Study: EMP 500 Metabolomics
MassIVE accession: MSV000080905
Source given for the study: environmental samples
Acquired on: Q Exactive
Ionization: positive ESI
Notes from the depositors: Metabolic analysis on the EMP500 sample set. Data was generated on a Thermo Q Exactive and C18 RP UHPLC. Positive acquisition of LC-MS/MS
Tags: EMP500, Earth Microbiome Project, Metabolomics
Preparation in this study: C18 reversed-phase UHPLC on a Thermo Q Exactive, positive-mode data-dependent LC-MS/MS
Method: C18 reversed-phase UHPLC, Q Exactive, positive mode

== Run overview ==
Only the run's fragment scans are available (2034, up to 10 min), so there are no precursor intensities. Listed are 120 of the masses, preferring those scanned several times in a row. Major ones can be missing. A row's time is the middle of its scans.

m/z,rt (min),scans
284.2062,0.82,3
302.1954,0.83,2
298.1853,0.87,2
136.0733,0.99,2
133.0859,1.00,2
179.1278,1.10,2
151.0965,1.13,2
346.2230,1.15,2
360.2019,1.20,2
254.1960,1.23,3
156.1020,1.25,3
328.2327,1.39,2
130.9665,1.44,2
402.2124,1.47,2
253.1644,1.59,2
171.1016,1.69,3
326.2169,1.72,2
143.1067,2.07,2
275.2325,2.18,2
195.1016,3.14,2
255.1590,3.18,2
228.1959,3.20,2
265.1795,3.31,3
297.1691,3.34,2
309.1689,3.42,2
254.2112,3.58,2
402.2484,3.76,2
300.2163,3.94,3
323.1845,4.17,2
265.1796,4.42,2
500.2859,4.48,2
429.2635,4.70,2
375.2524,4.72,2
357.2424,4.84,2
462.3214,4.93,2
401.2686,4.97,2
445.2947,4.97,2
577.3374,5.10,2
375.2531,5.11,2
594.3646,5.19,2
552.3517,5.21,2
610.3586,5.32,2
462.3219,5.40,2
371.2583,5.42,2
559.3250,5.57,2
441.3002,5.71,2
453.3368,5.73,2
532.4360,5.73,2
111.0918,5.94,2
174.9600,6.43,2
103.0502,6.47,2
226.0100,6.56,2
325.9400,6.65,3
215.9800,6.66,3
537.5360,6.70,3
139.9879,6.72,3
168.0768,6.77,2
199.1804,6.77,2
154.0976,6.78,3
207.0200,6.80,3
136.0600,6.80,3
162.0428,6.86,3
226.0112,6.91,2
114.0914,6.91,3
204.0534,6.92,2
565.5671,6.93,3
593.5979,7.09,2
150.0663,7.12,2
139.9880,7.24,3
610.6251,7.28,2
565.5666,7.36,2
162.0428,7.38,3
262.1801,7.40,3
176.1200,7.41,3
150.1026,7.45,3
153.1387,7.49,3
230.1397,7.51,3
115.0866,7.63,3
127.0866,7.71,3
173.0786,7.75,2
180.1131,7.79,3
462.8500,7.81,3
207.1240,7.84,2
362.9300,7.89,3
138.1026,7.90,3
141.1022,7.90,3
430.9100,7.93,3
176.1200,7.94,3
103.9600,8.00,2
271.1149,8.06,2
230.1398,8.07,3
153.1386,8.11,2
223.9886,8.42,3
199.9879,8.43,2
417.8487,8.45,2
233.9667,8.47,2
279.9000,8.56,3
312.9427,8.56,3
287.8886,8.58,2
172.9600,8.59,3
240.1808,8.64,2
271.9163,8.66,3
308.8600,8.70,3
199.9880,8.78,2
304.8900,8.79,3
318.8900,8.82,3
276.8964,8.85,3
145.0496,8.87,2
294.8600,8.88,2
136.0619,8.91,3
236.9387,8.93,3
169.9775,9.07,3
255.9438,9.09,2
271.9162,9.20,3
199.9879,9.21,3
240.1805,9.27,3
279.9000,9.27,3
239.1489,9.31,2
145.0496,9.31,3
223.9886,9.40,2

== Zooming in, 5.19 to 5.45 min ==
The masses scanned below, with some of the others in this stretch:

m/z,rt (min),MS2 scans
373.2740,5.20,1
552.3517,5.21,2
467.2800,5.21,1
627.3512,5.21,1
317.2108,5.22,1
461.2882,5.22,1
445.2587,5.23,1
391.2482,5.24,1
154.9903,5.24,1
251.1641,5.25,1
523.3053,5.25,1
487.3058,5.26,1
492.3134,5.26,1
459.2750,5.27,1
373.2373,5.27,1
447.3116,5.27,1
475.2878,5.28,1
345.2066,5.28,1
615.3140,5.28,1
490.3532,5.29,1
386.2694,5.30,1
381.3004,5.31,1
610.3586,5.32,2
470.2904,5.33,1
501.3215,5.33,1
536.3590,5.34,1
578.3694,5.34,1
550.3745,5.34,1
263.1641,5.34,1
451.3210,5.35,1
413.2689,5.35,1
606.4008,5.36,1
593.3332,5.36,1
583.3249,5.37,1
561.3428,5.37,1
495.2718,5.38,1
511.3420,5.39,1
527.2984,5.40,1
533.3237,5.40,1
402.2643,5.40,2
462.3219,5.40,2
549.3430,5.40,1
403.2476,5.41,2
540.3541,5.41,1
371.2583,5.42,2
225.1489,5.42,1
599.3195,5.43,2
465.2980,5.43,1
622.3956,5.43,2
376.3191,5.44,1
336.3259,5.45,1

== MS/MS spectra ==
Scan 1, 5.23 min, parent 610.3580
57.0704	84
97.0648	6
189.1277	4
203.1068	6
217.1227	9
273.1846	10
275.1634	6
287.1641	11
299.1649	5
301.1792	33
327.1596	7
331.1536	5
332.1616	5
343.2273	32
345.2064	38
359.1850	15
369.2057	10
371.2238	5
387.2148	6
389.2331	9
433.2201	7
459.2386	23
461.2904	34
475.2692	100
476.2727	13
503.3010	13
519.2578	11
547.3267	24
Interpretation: C32H52NO10+; most likely C32H48O10 as [M+NH4]+. No structure assigned. This scan alone may not settle the call.
Peak assignments: 547.3267 C31H47O8+; 503.3010 C29H43O7+; 475.2692 C27H39O7+; 461.2904 C27H41O6+; 433.2201 C24H33O7+; 389.2331 C23H33O5+; 387.2148 C23H31O5+; 371.2238 C23H31O4+; 359.1850 C21H27O5+; 345.2064 C21H29O4+; 343.2273 C22H31O3+; 331.1536 C19H23O5+; 327.1596 C20H23O4+; 301.1792 C19H25O3+; 299.1649 C19H23O3+; 287.1641 C18H23O3+; 275.1634 C17H23O3+; 273.1846 C18H25O2+; 217.1227 C14H17O2+; 203.1068 C13H15O2+; 189.1277 C13H17O+; 97.0648 C6H9O+; 57.0704 C4H9+

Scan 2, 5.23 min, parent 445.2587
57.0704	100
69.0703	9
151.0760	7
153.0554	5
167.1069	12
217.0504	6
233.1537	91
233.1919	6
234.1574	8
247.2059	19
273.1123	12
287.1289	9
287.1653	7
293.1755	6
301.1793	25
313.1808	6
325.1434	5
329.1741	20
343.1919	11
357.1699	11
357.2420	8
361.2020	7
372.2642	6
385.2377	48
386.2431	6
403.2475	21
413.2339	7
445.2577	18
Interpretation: Best ion formula, uncertain: C26H37O6+.
Peak assignments: 445.2577 C26H37O6+ (precursor); 413.2339 C25H33O5+; 403.2475 C24H35O5+; 385.2377 C24H33O4+; 361.2020 C21H29O5+; 357.2420 C23H33O3+; 357.1699 C21H25O5+; 343.1919 C21H27O4+; 329.1741 C20H25O4+; 313.1808 C20H25O3+; 301.1793 C19H25O3+; 293.1755 C17H25O4+; 287.1653 C18H23O3+; 287.1289 C17H19O4+; 273.1123 C16H17O4+; 247.2059 C17H27O+; 233.1537 C15H21O2+; 217.0504 C12H9O4+; 167.1069 C10H15O2+; 153.0554 C8H9O3+; 151.0760 C9H11O2+; 69.0703 C5H9+; 57.0704 C4H9+
Chance of each structure for C26H36O6 [M+H]+: CC(C)(C)C(=O)OCC(=O)C1(O)CCC2C3CCC4=CC(=O)CCC4(C)C3C(=O)CC21C, p=0.14; not listed, p=0.86

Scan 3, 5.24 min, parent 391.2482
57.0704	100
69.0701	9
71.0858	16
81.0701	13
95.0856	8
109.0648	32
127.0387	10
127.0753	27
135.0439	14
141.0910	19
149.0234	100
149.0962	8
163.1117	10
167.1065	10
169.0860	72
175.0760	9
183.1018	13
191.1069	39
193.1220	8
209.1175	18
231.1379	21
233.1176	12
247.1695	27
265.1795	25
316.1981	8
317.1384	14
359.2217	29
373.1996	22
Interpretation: C23H35O5+; most likely C23H34O5 as [M+H]+. No structure assigned.
Peak assignments: 359.2217 C22H31O4+; 265.1795 C16H25O3+; 247.1695 C16H23O2+; 233.1176 C14H17O3+; 231.1379 C15H19O2+; 209.1175 C12H17O3+; 193.1220 C12H17O2+; 191.1069 C12H15O2+; 183.1018 C10H15O3+; 175.0760 C11H11O2+; 169.0860 C9H13O3+; 167.1065 C10H15O2+; 163.1117 C11H15O+; 149.0962 C10H13O+; 149.0234 C8H5O3+; 141.0910 C8H13O2+; 135.0439 C8H7O2+; 127.0753 C7H11O2+; 127.0387 C6H7O3+; 109.0648 C7H9O+; 95.0856 C7H11+; 81.0701 C6H9+; 71.0858 C5H11+; 69.0701 C5H9+; 57.0704 C4H9+

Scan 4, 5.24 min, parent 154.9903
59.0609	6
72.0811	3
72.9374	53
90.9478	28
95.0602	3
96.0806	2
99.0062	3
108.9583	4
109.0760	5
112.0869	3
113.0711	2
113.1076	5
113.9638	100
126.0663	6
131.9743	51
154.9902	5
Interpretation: Reads as inorganic or metal-containing ion.

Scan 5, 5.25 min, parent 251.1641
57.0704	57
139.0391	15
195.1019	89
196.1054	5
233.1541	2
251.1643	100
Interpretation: C15H23O3+; most likely C15H22O3 as [M+H]+. No structure assigned. Class: Benzene and substituted derivatives.
Peak assignments: 251.1643 C15H23O3+ (precursor); 195.1019 C11H15O3+; 139.0391 C7H7O3+; 57.0704 C4H9+

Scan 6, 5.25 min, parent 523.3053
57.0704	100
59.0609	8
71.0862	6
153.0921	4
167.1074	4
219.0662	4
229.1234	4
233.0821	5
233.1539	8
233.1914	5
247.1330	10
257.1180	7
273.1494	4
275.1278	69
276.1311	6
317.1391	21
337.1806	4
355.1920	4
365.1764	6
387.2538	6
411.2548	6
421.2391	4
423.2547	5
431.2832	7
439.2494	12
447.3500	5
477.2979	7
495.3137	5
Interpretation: Best ion formula, uncertain: C32H43O6+.
Peak assignments: 495.3137 C31H43O5+; 477.2979 C31H41O4+; 439.2494 C27H35O5+; 423.2547 C27H35O4+; 421.2391 C27H33O4+; 411.2548 C26H35O4+; 387.2538 C24H35O4+; 365.1764 C23H25O4+; 355.1920 C22H27O4+; 317.1391 C18H21O5+; 275.1278 C16H19O4+; 273.1494 C17H21O3+; 257.1180 C16H17O3+; 247.1330 C15H19O3+; 233.1914 C16H25O+; 233.1539 C15H21O2+; 233.0821 C13H13O4+; 219.0662 C12H11O4+; 167.1074 C10H15O2+; 153.0921 C9H13O2+; 71.0862 C5H11+; 57.0704 C4H9+

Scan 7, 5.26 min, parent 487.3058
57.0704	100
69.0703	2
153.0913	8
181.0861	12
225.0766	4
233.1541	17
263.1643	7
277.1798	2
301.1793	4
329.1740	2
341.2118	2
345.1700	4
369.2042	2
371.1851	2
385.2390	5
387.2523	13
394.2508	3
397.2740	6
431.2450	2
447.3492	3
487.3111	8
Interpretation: Best ion formula, uncertain: C29H43O6+.
Peak assignments: 487.3111 C29H43O6+ (precursor); 397.2740 C26H37O3+; 387.2523 C24H35O4+; 385.2390 C24H33O4+; 345.1700 C20H25O5+; 301.1793 C19H25O3+; 263.1643 C16H23O3+; 233.1541 C15H21O2+; 225.0766 C11H13O5+; 181.0861 C10H13O3+; 153.0913 C9H13O2+; 57.0704 C4H9+

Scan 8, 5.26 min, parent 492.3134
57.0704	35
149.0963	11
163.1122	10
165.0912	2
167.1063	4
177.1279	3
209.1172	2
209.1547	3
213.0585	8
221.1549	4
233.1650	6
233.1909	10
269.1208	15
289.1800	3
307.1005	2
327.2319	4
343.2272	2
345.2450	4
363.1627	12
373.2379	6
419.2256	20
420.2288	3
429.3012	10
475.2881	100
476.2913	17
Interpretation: C28H46NO4S+; most likely C28H42O4S as [M+NH4]+. No structure assigned. Class: Benzene and substituted derivatives.
Peak assignments: 475.2881 C28H43O4S+; 419.2256 C24H35O4S+; 373.2379 C23H33O4+; 363.1627 C20H27O4S+; 269.1208 C14H21O3S+; 233.1909 C16H25O+; 213.0585 C10H13O3S+; 167.1063 C10H15O2+; 163.1122 C11H15O+; 149.0963 C10H13O+; 57.0704 C4H9+
Chance of each structure for C28H42O4S [M+NH4]+: CC(C)(C)c1cc(S(=O)(=O)c2cc(C(C)(C)C)c(O)c(C(C)(C)C)c2)cc(C(C)(C)C)c1O, p=0.35; not listed, p=0.65

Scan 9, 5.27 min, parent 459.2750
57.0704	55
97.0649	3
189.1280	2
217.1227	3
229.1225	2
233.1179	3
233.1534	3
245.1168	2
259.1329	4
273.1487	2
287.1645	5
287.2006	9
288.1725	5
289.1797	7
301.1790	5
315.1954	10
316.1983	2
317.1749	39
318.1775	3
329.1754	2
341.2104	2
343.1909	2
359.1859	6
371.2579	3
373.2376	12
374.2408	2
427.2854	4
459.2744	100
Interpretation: Best ion formula, uncertain: C27H39O6+.
Peak assignments: 459.2744 C27H39O6+ (precursor); 373.2376 C23H33O4+; 371.2579 C24H35O3+; 359.1859 C21H27O5+; 343.1909 C21H27O4+; 341.2104 C22H29O3+; 317.1749 C19H25O4+; 315.1954 C20H27O3+; 301.1790 C19H25O3+; 289.1797 C18H25O3+; 287.2006 C19H27O2+; 287.1645 C18H23O3+; 259.1329 C16H19O3+; 245.1168 C15H17O3+; 233.1534 C15H21O2+; 233.1179 C14H17O3+; 217.1227 C14H17O2+; 97.0649 C6H9O+; 57.0704 C4H9+

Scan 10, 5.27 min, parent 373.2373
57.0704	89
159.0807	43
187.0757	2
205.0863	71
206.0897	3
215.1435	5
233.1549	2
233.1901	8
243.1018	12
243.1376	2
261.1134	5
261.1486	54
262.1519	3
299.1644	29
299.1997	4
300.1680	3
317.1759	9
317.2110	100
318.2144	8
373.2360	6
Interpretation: C23H33O4+; most likely C23H32O4 as [M+H]+. No structure assigned.
Peak assignments: 373.2360 C23H33O4+ (precursor); 317.2110 C20H29O3+; 317.1759 C19H25O4+; 299.1644 C19H23O3+; 261.1486 C16H21O3+; 261.1134 C15H17O4+; 243.1018 C15H15O3+; 233.1901 C16H25O+; 215.1435 C15H19O+; 205.0863 C12H13O3+; 159.0807 C11H11O+; 57.0704 C4H9+

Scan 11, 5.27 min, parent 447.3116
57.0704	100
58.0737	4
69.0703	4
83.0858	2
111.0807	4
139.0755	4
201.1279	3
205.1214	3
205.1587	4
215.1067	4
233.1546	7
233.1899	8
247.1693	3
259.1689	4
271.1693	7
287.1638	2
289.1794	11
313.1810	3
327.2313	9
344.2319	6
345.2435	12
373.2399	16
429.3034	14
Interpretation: Ion formula C27H43O5+; adduct and structure open. This scan alone may not settle the call.
Peak assignments: 373.2399 C23H33O4+; 345.2435 C22H33O3+; 327.2313 C22H31O2+; 289.1794 C18H25O3+; 271.1693 C18H23O2+; 233.1899 C16H25O+; 233.1546 C15H21O2+; 139.0755 C8H11O2+; 111.0807 C7H11O+; 69.0703 C5H9+; 57.0704 C4H9+

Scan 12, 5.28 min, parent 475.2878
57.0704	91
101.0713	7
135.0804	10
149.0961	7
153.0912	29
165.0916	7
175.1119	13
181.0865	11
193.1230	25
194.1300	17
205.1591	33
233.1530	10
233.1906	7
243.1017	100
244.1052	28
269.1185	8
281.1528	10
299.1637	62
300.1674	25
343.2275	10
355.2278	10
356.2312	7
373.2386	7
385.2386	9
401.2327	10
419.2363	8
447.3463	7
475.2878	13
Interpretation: Appears at about the same time as scan 8, and the two masses fit one molecule, C28H42O4S, as [M+NH4]+ there and [M+H]+ here. That would make the ion C28H43O4S+.
Peak assignments: 475.2878 C28H43O4S+ (precursor); 385.2386 C24H33O4+; 373.2386 C23H33O4+; 355.2278 C23H31O3+; 343.2275 C22H31O3+; 299.1637 C19H23O3+; 281.1528 C19H21O2+; 269.1185 C17H17O3+; 243.1017 C15H15O3+; 233.1906 C16H25O+; 233.1530 C15H21O2+; 205.1591 C14H21O+; 194.1300 C12H18O2+•; 193.1230 C12H17O2+; 181.0865 C10H13O3+; 175.1119 C12H15O+; 165.0916 C10H13O2+; 153.0912 C9H13O2+; 149.0961 C10H13O+; 135.0804 C9H11O+; 57.0704 C4H9+

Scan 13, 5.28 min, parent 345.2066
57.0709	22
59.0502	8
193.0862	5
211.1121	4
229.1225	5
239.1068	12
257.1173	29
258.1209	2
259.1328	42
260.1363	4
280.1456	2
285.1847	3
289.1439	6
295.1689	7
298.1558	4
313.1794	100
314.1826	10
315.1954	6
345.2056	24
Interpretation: Ion formula C21H29O4+; adduct and structure open.
Peak assignments: 345.2056 C21H29O4+ (precursor); 315.1954 C20H27O3+; 313.1794 C20H25O3+; 295.1689 C20H23O2+; 289.1439 C17H21O4+; 259.1328 C16H19O3+; 257.1173 C16H17O3+; 229.1225 C15H17O2+; 211.1121 C15H15O+; 193.0862 C11H13O3+; 59.0502 C3H7O+; 57.0709 C4H9+

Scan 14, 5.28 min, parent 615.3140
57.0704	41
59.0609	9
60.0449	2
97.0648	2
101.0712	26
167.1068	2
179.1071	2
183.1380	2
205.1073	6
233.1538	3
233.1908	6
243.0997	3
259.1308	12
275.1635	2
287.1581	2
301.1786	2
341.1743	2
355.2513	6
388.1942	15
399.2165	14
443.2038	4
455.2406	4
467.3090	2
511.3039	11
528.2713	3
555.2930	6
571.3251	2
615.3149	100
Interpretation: Elutes with scan 1, and the two masses fit one molecule, C32H48O10, as [M+NH4]+ there and [M+Na]+ here. So this ion is probably C32H48NaO10+.
Peak assignments: 615.3149 C32H48NaO10+ (precursor); 571.3251 C31H48NaO8+; 555.2930 C30H44NaO8+; 443.2038 C23H32NaO7+; 259.1308 C14H20NaO3+; 243.0997 C13H16NaO3+; 233.1908 C16H25O+; 233.1538 C15H21O2+; 205.1073 C9H17O5+; 183.1380 C11H19O2+; 167.1068 C10H15O2+; 97.0648 C6H9O+; 57.0704 C4H9+

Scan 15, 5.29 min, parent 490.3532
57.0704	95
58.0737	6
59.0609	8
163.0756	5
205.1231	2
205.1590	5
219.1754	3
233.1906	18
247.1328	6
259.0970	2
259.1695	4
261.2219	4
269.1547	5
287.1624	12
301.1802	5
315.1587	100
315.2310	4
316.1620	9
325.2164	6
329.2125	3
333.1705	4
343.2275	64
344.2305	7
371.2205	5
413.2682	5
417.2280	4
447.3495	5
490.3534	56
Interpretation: Best ion formula, uncertain: C29H48NO5+.
Peak assignments: 490.3534 C29H48NO5+ (precursor); 447.3495 C28H47O4+; 413.2682 C26H37O4+; 343.2275 C22H31O3+; 333.1705 C19H25O5+; 301.1802 C19H25O3+; 269.1547 C18H21O2+; 261.2219 C18H29O+; 259.1695 C17H23O2+; 247.1328 C15H19O3+; 233.1906 C16H25O+; 205.1590 C14H21O+; 163.0756 C10H11O2+; 57.0704 C4H9+

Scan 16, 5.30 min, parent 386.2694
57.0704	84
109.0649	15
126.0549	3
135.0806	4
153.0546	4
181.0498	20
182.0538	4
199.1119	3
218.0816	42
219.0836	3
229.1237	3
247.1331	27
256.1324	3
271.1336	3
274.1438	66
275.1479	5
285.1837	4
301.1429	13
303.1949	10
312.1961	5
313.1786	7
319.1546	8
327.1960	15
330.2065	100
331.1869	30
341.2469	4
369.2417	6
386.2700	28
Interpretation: C24H36NO3+; most likely C24H35NO3 as [M+H]+. No structure assigned.
Peak assignments: 386.2700 C24H36NO3+ (precursor); 369.2417 C24H33O3+; 330.2065 C20H28NO3+; 327.1960 C21H27O3+; 313.1786 C20H25O3+; 312.1961 C20H26NO2+; 303.1949 C19H27O3+; 285.1837 C19H25O2+; 274.1438 C16H20NO3+; 247.1331 C15H19O3+; 218.0816 C12H12NO3+; 109.0649 C7H9O+; 57.0704 C4H9+

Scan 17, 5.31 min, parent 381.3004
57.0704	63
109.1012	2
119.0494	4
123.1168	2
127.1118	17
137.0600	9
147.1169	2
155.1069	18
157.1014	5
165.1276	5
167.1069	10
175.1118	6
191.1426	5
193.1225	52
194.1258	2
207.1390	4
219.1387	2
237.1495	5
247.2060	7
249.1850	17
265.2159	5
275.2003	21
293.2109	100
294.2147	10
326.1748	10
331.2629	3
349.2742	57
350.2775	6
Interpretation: C23H41O4+; most likely C23H40O4 as [M+H]+. No structure assigned.
Peak assignments: 349.2742 C22H37O3+; 293.2109 C18H29O3+; 265.2159 C17H29O2+; 249.1850 C16H25O2+; 247.2060 C17H27O+; 237.1495 C14H21O3+; 193.1225 C12H17O2+; 191.1426 C13H19O+; 175.1118 C12H15O+; 167.1069 C10H15O2+; 165.1276 C11H17O+; 157.1014 C12H13+; 155.1069 C9H15O2+; 137.0600 C8H9O2+; 127.1118 C8H15O+; 57.0704 C4H9+

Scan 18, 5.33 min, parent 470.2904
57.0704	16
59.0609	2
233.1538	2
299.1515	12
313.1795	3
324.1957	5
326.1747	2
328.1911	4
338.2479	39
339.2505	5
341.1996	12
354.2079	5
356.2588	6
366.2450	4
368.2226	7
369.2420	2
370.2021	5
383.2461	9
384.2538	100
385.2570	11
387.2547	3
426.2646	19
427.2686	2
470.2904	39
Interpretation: Best ion formula, uncertain: C28H40NO5+.
Peak assignments: 470.2904 C28H40NO5+ (precursor); 426.2646 C26H36NO4+; 384.2538 C24H34NO3+; 370.2021 C22H28NO4+; 368.2226 C23H30NO3+; 366.2450 C24H32NO2+; 356.2588 C23H34NO2+; 354.2079 C22H28NO3+; 341.1996 C21H27NO3+•; 338.2479 C23H32NO+; 324.1957 C21H26NO2+; 299.1515 C18H21NO3+•; 57.0704 C4H9+

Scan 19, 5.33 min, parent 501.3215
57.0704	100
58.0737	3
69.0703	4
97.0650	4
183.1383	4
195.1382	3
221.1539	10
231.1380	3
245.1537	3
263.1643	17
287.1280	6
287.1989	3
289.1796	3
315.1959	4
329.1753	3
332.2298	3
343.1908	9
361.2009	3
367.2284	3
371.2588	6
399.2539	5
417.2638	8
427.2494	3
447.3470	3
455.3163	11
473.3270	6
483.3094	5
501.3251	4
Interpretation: Ion formula C30H45O6+; adduct and structure open.
Peak assignments: 501.3251 C30H45O6+ (precursor); 483.3094 C30H43O5+; 473.3270 C29H45O5+; 455.3163 C29H43O4+; 417.2638 C25H37O5+; 399.2539 C25H35O4+; 371.2588 C24H35O3+; 343.1908 C21H27O4+; 315.1959 C20H27O3+; 287.1280 C17H19O4+; 263.1643 C16H23O3+; 221.1539 C14H21O2+; 183.1383 C11H19O2+; 69.0703 C5H9+; 57.0704 C4H9+

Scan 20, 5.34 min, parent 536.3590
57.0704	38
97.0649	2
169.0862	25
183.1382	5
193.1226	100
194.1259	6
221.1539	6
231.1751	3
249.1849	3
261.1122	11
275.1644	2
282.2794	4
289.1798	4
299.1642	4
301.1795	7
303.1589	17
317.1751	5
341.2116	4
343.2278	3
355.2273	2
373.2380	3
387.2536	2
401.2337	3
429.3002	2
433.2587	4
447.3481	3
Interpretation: C30H50NO7+; most likely C30H46O7 as [M+NH4]+. No structure assigned. This scan alone may not settle the call.
Peak assignments: 317.1751 C19H25O4+; 303.1589 C18H23O4+; 301.1795 C19H25O3+; 261.1122 C15H17O4+; 221.1539 C14H21O2+; 193.1226 C12H17O2+; 183.1382 C11H19O2+; 169.0862 C9H13O3+; 57.0704 C4H9+

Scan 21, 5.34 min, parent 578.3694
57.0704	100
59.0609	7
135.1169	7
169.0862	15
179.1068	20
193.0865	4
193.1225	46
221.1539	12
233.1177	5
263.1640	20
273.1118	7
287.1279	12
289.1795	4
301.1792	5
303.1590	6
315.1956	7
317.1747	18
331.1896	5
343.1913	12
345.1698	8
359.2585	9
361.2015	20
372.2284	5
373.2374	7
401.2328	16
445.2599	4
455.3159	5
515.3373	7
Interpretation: C32H52NO8+; most likely C32H48O8 as [M+NH4]+. No structure assigned.
Peak assignments: 515.3373 C31H47O6+; 455.3159 C29H43O4+; 445.2599 C26H37O6+; 401.2328 C24H33O5+; 373.2374 C23H33O4+; 361.2015 C21H29O5+; 359.2585 C23H35O3+; 345.1698 C20H25O5+; 343.1913 C21H27O4+; 331.1896 C20H27O4+; 317.1747 C19H25O4+; 315.1956 C20H27O3+; 303.1590 C18H23O4+; 301.1792 C19H25O3+; 289.1795 C18H25O3+; 287.1279 C17H19O4+; 273.1118 C16H17O4+; 263.1640 C16H23O3+; 233.1177 C14H17O3+; 221.1539 C14H21O2+; 193.1225 C12H17O2+; 193.0865 C11H13O3+; 179.1068 C11H15O2+; 169.0862 C9H13O3+; 135.1169 C10H15+; 57.0704 C4H9+

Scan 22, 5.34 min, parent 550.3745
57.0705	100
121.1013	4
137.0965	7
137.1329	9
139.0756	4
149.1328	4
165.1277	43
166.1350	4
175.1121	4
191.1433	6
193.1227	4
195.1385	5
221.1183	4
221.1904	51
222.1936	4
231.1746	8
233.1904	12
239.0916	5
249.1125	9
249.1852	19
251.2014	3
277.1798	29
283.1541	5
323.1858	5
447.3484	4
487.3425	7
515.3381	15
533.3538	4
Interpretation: C31H52NO7+; most likely C31H48O7 as [M+NH4]+. No structure assigned.
Peak assignments: 515.3381 C31H47O6+; 487.3425 C30H47O5+; 447.3484 C28H47O4+; 323.1858 C18H27O5+; 283.1541 C15H23O5+; 277.1798 C17H25O3+; 249.1852 C16H25O2+; 249.1125 C14H17O4+; 239.0916 C12H15O5+; 233.1904 C16H25O+; 231.1746 C16H23O+; 221.1904 C15H25O+; 221.1183 C13H17O3+; 195.1385 C12H19O2+; 191.1433 C13H19O+; 175.1121 C12H15O+; 165.1277 C11H17O+; 149.1328 C11H17+; 139.0756 C8H11O2+; 137.1329 C10H17+; 137.0965 C9H13O+; 57.0705 C4H9+

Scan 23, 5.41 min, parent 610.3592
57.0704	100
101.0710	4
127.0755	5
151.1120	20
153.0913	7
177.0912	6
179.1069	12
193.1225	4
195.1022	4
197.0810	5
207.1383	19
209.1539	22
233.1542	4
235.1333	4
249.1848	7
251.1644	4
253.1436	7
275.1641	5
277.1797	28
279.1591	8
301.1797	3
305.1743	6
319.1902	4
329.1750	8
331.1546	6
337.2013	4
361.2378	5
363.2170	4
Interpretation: C32H52NO10+; most likely C32H48O10 as [M+NH4]+. No structure assigned.
Peak assignments: 361.2378 C22H33O4+; 331.1546 C19H23O5+; 329.1750 C20H25O4+; 305.1743 C18H25O4+; 279.1591 C16H23O4+; 277.1797 C17H25O3+; 275.1641 C17H23O3+; 253.1436 C14H21O4+; 249.1848 C16H25O2+; 209.1539 C13H21O2+; 207.1383 C13H19O2+; 197.0810 C10H13O4+; 193.1225 C12H17O2+; 179.1069 C11H15O2+; 177.0912 C11H13O2+; 153.0913 C9H13O2+; 151.1120 C10H15O+; 127.0755 C7H11O2+; 57.0704 C4H9+

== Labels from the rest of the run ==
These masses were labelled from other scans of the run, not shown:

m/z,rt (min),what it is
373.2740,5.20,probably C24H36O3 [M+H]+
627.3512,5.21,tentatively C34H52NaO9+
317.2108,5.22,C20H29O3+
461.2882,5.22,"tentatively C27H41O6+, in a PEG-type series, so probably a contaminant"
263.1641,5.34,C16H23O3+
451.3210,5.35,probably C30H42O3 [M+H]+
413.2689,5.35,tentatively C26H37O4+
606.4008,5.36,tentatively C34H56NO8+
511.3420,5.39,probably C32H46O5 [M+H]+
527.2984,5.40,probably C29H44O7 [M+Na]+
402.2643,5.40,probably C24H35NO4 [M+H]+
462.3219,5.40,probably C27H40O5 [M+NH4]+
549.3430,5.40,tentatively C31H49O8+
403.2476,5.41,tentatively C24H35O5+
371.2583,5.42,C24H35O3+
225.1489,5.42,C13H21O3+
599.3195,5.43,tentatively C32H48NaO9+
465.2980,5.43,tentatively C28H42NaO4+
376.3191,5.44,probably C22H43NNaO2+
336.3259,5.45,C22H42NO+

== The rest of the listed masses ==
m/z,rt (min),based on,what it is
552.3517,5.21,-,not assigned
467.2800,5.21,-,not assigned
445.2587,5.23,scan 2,tentatively C26H37O6+
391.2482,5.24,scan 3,probably C23H34O5 [M+H]+
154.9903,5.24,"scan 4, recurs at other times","probably an inorganic or metal-containing ion (perhaps background, or a peak's tail)"
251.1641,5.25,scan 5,probably C15H22O3 [M+H]+
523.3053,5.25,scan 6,tentatively C32H43O6+
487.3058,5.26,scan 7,tentatively C29H43O6+
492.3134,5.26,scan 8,probably C28H42O4S [M+NH4]+
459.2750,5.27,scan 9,tentatively C27H39O6+
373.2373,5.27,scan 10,"probably C23H32O4 [M+H]+, in a PEG-type series, so probably a contaminant"
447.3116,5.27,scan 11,probably C27H43O5+
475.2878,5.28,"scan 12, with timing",probably [M+H]+ of the molecule that gives 492.3134 (C28H42O4S)
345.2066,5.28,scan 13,C21H29O4+
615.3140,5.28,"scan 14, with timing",probably [M+Na]+ of the molecule that gives 610.3586 (C32H48O10)
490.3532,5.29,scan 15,tentatively C29H48NO5+
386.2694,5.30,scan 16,probably C24H35NO3 [M+H]+
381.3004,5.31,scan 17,probably C23H40O4 [M+H]+
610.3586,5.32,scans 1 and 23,probably C32H48O10 [M+NH4]+
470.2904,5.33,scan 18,tentatively C28H40NO5+
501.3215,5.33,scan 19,C30H45O6+
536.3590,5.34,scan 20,probably C30H46O7 [M+NH4]+
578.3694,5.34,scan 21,probably C32H48O8 [M+NH4]+
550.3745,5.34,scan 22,probably C31H48O7 [M+NH4]+
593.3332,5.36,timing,probably [M+H]+ of the molecule that gives 610.3586 (C32H48O10)
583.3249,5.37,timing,probably [M+Na]+ of the molecule that gives 578.3694 (C32H48O8)
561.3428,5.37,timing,probably [M+H]+ of the molecule that gives 578.3694 (C32H48O8)
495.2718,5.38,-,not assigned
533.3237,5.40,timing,probably [M+Na]+ of the molecule that gives 511.3420 (C32H46O5)
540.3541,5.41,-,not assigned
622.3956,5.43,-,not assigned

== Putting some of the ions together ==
- At 5.26 min, 2 masses probably come from one molecule, C28H42O4S: 492.3134 [M+NH4]+ and 475.2878 [M+H]+.
- At 5.32 min, 3 masses probably come from one molecule, C32H48O10: 610.3586 [M+NH4]+, 593.3332 [M+H]+ and 615.3140 [M+Na]+.
- At 5.34 min, 3 masses probably come from one molecule, C32H48O8: 578.3694 [M+NH4]+, 561.3428 [M+H]+ and 583.3249 [M+Na]+.
- At 5.39 min, 2 masses probably come from one molecule, C32H46O5: 511.3420 [M+H]+ and 533.3237 [M+Na]+.